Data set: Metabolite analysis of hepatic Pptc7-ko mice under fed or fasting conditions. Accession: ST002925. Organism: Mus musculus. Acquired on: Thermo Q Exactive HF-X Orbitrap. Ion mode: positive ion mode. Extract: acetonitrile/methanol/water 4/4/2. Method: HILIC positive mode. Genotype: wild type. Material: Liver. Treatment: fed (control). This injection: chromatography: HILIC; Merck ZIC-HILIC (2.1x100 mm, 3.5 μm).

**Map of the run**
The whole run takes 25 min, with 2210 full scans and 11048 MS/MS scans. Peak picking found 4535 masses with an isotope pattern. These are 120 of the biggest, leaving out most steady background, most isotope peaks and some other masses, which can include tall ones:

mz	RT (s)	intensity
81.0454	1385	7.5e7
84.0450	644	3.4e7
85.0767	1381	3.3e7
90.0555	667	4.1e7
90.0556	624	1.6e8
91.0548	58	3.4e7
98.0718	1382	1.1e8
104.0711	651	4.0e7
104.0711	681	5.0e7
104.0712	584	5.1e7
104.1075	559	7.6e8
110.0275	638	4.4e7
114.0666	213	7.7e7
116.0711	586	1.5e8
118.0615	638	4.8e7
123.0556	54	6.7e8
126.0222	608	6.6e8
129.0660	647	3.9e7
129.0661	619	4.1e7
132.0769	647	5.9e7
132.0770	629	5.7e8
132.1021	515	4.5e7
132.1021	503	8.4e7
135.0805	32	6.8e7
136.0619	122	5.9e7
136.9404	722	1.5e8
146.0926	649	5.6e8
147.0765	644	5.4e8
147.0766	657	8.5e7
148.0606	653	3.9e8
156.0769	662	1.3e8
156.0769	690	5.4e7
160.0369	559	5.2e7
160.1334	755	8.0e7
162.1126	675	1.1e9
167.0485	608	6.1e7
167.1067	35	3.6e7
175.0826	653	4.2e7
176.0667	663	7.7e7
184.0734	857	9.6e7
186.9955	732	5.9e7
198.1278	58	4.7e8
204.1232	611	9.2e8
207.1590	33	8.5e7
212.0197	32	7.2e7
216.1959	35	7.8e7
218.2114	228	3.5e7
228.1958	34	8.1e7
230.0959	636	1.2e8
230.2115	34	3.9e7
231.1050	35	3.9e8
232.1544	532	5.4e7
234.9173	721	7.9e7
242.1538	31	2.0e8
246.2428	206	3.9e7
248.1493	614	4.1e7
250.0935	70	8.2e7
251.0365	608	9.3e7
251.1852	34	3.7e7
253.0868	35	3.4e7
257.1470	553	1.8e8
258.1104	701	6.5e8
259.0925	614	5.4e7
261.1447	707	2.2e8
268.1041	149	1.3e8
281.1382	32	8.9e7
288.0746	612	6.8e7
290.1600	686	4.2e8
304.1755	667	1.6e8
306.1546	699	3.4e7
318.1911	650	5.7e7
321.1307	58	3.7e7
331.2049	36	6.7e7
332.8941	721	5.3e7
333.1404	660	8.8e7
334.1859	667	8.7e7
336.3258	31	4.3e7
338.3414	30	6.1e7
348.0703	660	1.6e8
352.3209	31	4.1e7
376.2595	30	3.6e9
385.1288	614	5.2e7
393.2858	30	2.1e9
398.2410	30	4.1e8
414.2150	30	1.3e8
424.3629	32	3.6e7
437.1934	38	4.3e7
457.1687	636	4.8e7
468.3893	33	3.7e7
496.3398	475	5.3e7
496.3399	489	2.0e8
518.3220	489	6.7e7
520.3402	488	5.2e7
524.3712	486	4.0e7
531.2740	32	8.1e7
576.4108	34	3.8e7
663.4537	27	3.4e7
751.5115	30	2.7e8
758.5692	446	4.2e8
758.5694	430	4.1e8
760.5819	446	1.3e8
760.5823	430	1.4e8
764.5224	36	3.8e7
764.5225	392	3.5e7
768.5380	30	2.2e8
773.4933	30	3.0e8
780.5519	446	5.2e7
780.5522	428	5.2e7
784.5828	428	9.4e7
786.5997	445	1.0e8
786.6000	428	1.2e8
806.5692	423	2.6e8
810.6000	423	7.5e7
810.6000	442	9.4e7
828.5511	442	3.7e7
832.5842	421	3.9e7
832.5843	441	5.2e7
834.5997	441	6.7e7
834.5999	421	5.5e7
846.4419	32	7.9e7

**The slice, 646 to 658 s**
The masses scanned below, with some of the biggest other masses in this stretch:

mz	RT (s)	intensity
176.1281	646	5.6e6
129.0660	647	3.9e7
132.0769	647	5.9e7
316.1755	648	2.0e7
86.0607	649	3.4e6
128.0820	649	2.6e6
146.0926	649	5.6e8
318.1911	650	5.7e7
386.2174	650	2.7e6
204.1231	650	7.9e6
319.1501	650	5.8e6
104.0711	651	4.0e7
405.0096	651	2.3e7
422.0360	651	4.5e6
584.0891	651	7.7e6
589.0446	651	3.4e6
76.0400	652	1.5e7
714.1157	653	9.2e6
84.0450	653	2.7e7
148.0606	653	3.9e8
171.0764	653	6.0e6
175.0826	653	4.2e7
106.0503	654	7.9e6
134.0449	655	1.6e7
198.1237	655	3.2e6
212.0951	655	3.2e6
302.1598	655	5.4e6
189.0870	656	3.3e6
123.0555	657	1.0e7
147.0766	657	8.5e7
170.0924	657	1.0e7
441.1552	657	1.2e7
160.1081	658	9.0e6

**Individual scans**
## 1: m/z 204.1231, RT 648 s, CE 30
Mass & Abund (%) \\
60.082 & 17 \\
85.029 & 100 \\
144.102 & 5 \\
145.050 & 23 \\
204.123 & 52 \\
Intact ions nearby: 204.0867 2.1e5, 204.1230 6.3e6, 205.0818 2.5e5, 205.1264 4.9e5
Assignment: Composition C9H18NO4+; not identified further.
Annotated peaks: 60.082 = C3H10N+; 85.029 = C4H5O2+; 144.102 = C7H14NO2+; 145.050 = C6H9O4+; 204.123 = C9H18NO4+ precursor

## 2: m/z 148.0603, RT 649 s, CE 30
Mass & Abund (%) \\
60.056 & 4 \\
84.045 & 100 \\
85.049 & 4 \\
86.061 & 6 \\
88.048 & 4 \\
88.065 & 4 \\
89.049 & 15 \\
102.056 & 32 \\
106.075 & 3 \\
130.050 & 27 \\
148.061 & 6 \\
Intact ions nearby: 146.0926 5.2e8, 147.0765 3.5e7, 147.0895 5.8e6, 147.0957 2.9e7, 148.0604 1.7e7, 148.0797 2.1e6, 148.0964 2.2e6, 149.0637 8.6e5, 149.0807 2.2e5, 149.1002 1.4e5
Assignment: [M+H]+ of glutamic acid (C5H9NO4); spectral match. NC(CCC(=O)O)C(=O)O.
Annotated peaks: 84.045 = C4H6NO+; 102.056 = C4H8NO2+; 130.050 = C5H8NO3+; 148.061 = C5H10NO4+ precursor

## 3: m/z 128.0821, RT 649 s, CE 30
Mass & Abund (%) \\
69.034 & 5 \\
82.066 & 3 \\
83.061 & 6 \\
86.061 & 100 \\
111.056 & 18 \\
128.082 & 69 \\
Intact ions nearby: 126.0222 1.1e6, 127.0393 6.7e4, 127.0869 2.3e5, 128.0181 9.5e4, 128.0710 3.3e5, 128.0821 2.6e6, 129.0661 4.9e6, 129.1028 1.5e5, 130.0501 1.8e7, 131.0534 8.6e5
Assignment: Composition C5H10N3O+; not identified further.
Structure candidates, most likely first: 0.07 4-guanidinobutanoic acid, NC(N)=NCCCC(=O)O as [M+H-H2O]+; 0.04 NC1=NCCCC(=O)N1 as [M+H]+ (in silico); 0.89 none of these
Annotated peaks: 69.034 = C4H5O+; 83.061 = C4H7N2+; 86.061 = C4H8NO+; 111.056 = C5H7N2O+; 128.082 = C5H10N3O+ precursor

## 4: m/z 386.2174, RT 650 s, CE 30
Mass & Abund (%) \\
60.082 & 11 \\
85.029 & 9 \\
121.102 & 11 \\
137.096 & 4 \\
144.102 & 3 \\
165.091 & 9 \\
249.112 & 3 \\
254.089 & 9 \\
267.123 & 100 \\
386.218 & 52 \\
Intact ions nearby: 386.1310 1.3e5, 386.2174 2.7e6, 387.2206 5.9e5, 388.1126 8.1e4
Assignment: The ion is best explained as C19H32NO7+.
Annotated peaks: 85.029 = C4H5O2+; 121.102 = C9H13+; 165.091 = C10H13O2+; 267.123 = C14H19O5+; 386.218 = C19H32NO7+ precursor

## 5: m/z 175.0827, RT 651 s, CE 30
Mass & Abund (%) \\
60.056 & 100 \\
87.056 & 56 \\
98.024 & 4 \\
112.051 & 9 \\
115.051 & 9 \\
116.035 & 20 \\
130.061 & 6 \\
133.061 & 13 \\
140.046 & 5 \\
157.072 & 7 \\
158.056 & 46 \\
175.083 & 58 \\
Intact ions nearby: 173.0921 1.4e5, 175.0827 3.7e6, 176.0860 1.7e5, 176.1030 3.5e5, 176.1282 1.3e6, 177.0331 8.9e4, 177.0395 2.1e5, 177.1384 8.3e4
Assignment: Likely formula C5H10N4O3 ([M+H]+, ion C5H11N4O3+).
Structure candidates for C5H10N4O3 [M+H]+, most likely first: 0.14 N=C(N)NC(CC(N)=O)C(=O)O (in silico); 0.08 N=C(N)NC(=O)CC(N)C(=O)O (in silico); 0.78 none of these
Annotated peaks: 87.056 = C3H7N2O+; 98.024 = C4H4NO2+; 112.051 = C4H6N3O+; 115.051 = C4H7N2O2+; 116.035 = C4H6NO3+; 130.061 = C4H8N3O2+; 133.061 = C4H9N2O3+; 140.046 = C5H6N3O2+; 157.072 = C5H9N4O2+; 158.056 = C5H8N3O3+; 175.083 = C5H11N4O3+ precursor

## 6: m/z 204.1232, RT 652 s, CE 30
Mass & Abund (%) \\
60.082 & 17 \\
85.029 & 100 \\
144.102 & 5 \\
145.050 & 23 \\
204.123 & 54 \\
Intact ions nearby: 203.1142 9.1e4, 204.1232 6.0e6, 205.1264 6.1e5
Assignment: Composition C9H18NO4+; not identified further.
Annotated peaks: 60.082 = C3H10N+; 85.029 = C4H5O2+; 144.102 = C7H14NO2+; 145.050 = C6H9O4+; 204.123 = C9H18NO4+ precursor

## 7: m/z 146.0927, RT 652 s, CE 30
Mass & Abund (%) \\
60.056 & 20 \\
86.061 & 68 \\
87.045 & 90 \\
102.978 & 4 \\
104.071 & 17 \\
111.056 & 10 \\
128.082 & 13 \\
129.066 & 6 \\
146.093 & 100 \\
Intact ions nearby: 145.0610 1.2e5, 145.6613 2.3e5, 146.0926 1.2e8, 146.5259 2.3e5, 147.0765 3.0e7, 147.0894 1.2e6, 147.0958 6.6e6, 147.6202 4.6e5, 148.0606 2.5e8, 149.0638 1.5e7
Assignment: C5H11N3O2, seen as [M+H]+. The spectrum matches 4-guanidinobutanoic acid, N=C(N)NCCCC(=O)O (MSI level 2).
Annotated peaks: 86.061 = C4H8NO+; 87.045 = C4H7O2+; 104.071 = C4H10NO2+; 111.056 = C5H7N2O+; 128.082 = C5H10N3O+; 129.066 = C5H9N2O2+; 146.093 = C5H12N3O2+ precursor

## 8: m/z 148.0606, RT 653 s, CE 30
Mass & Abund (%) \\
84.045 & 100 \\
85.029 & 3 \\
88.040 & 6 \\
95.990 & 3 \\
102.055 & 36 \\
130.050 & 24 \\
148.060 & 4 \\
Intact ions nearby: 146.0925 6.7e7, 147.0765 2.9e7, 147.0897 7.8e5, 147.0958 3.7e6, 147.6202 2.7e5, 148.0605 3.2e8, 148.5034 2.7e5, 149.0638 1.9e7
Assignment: Composition C5H10NO4+; not identified further.
Annotated peaks: 84.045 = C4H6NO+; 88.040 = C3H6NO2+; 102.055 = C4H8NO2+; 130.050 = C5H8NO3+; 148.060 = C5H10NO4+ precursor

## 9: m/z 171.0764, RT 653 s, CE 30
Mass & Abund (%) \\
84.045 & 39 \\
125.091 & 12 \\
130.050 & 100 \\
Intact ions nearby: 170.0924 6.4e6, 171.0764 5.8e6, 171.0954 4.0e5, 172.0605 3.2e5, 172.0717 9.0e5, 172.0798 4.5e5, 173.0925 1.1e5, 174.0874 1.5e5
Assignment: Composition C7H11N2O3+; not identified further.
Annotated peaks: 84.045 = C4H6NO+; 130.050 = C5H8NO3+

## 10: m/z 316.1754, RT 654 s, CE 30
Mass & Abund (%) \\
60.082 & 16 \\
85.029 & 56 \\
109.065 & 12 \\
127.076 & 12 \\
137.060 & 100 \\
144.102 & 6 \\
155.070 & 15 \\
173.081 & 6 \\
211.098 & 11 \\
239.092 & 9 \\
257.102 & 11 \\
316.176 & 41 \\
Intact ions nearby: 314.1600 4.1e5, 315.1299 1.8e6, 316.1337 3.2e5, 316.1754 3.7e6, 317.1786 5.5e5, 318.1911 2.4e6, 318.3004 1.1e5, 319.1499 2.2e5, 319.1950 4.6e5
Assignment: CAR 8:2;O2, C15H25NO6, [M+H]+; acylcarnitine by its class-specific fragments.
Annotated peaks: 60.082 = C3H10N+; 85.029 = C4H5O2+; 109.065 = C7H9O+; 127.076 = C7H11O2+; 137.060 = C8H9O2+; 144.102 = C7H14NO2+; 155.070 = C8H11O3+; 173.081 = C8H13O4+; 211.098 = C11H15O4+; 239.092 = C12H15O5+; 257.102 = C12H17O6+; 316.176 = C15H26NO6+ precursor

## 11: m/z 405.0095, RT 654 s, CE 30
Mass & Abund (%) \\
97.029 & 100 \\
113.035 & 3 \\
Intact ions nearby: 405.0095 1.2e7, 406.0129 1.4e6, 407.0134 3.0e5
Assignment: [M+H]+ of Uridine 5'-diphosphate (C9H14N2O12P2); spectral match. O=c1ccn(C2OC(COP(=O)(O)OP(=O)(O)O)C(O)C2O)c(=O)[nH]1.
Annotated peaks: 97.029 = C5H5O2+; 113.035 = C4H5N2O2+

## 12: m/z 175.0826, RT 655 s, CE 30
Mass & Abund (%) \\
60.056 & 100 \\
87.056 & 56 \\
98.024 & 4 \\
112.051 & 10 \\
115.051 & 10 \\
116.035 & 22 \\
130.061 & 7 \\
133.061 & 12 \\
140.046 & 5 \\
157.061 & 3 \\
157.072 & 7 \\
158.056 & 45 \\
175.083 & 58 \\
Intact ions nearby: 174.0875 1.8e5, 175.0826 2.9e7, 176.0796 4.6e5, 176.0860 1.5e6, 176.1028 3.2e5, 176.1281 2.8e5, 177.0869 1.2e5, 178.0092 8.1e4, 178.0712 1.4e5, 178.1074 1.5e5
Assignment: Likely formula C5H10N4O3 ([M+H]+, ion C5H11N4O3+).
Structure candidates for C5H10N4O3 [M+H]+, most likely first: 0.14 N=C(N)NC(CC(N)=O)C(=O)O (in silico); 0.08 N=C(N)NC(=O)CC(N)C(=O)O (in silico); 0.78 none of these
Annotated peaks: 87.056 = C3H7N2O+; 98.024 = C4H4NO2+; 112.051 = C4H6N3O+; 115.051 = C4H7N2O2+; 116.035 = C4H6NO3+; 130.061 = C4H8N3O2+; 133.061 = C4H9N2O3+; 140.046 = C5H6N3O2+; 157.072 = C5H9N4O2+; 158.056 = C5H8N3O3+; 175.083 = C5H11N4O3+ precursor

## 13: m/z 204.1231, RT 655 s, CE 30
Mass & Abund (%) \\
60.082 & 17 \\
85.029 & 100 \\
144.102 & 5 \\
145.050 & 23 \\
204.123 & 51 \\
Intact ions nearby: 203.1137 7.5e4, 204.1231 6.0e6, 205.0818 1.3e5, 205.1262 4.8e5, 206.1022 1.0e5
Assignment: Composition C9H18NO4+; not identified further.
Annotated peaks: 60.082 = C3H10N+; 85.029 = C4H5O2+; 144.102 = C7H14NO2+; 145.050 = C6H9O4+; 204.123 = C9H18NO4+ precursor

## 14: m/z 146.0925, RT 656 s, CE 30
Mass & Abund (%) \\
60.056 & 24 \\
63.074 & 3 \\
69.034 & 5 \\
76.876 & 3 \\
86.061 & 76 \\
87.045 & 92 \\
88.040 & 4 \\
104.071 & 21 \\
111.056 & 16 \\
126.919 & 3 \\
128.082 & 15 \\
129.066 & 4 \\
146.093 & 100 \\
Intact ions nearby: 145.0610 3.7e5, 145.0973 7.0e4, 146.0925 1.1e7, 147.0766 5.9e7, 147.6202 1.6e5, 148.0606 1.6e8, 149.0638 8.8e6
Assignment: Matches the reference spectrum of 4-guanidinobutanoic acid. Formula C5H11N3O2, ion [M+H]+, structure N=C(N)NCCCC(=O)O.
Annotated peaks: 69.034 = C4H5O+; 86.061 = C4H8NO+; 87.045 = C4H7O2+; 104.071 = C4H10NO2+; 111.056 = C5H7N2O+; 128.082 = C5H10N3O+; 129.066 = C5H9N2O2+; 146.093 = C5H12N3O2+ precursor

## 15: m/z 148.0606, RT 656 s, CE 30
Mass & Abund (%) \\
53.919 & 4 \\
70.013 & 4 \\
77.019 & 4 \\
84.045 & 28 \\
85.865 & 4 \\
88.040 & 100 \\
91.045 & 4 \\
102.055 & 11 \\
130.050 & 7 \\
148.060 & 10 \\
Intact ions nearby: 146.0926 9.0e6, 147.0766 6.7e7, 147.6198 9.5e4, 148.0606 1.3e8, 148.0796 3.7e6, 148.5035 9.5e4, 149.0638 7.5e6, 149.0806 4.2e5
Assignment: Composition C5H10NO4+; not identified further.
Annotated peaks: 84.045 = C4H6NO+; 88.040 = C3H6NO2+; 102.055 = C4H8NO2+; 130.050 = C5H8NO3+; 148.060 = C5H10NO4+ precursor

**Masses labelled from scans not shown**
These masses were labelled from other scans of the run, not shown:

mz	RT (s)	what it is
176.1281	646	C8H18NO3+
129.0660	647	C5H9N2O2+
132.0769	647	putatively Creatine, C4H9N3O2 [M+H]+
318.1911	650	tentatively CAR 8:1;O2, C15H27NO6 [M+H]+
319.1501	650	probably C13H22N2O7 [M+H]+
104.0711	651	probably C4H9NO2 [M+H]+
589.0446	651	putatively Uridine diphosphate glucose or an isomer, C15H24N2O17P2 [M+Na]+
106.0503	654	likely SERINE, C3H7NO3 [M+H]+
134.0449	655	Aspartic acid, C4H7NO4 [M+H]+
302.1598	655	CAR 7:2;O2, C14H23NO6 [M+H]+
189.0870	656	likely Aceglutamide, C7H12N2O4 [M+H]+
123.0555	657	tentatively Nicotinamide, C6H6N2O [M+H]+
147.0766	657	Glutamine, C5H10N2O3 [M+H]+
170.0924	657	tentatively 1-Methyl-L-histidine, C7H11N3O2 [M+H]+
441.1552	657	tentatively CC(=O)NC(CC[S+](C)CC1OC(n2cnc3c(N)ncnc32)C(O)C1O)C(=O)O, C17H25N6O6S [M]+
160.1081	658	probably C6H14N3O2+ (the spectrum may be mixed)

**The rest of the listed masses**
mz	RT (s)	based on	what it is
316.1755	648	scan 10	CAR 8:2;O2, C15H25NO6 [M+H]+
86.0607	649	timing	probably an in-source fragment of the molecule that gives 146.0926 (putatively 4-guanidinobutanoic acid)
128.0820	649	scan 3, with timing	probably [M+H-H2O]+ of the molecule that gives 146.0926 (putatively 4-guanidinobutanoic acid)
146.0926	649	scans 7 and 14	putatively 4-guanidinobutanoic acid, C5H11N3O2 [M+H]+
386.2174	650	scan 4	C19H32NO7+
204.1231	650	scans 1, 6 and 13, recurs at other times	C9H18NO4+ (perhaps background, or a peak's tail)
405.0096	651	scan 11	putatively Uridine 5'-diphosphate, C9H14N2O12P2 [M+H]+
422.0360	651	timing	probably [M+NH4]+ of the molecule that gives 405.0096 (putatively Uridine 5'-diphosphate)
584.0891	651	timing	probably [M+NH4]+ of the molecule that gives 589.0446 (putatively Uridine diphosphate glucose or an isomer)
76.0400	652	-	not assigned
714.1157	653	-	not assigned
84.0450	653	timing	probably an in-source fragment of the molecule that gives 148.0606 (putatively glutamic acid)
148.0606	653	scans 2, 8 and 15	putatively glutamic acid, C5H9NO4 [M+H]+
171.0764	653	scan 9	C7H11N2O3+
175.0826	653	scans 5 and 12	probably C5H10N4O3 [M+H]+
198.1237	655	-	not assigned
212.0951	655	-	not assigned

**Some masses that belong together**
- At 649 s, 3 masses probably come from one molecule, putatively 4-guanidinobutanoic acid (C5H11N3O2): 146.0926 [M+H]+, 128.0820 [M+H-H2O]+ and 86.0607 fragment.
- At 651 s, 2 masses probably come from one molecule, putatively Uridine 5'-diphosphate (C9H14N2O12P2): 405.0096 [M+H]+ and 422.0360 [M+NH4]+.
- At 651 s, 2 masses probably come from one molecule, putatively Uridine diphosphate glucose or an isomer (C15H24N2O17P2): 589.0446 [M+Na]+ and 584.0891 [M+NH4]+.
- At 653 s, 2 masses probably come from one molecule, putatively glutamic acid (C5H9NO4): 148.0606 [M+H]+ and 84.0450 fragment.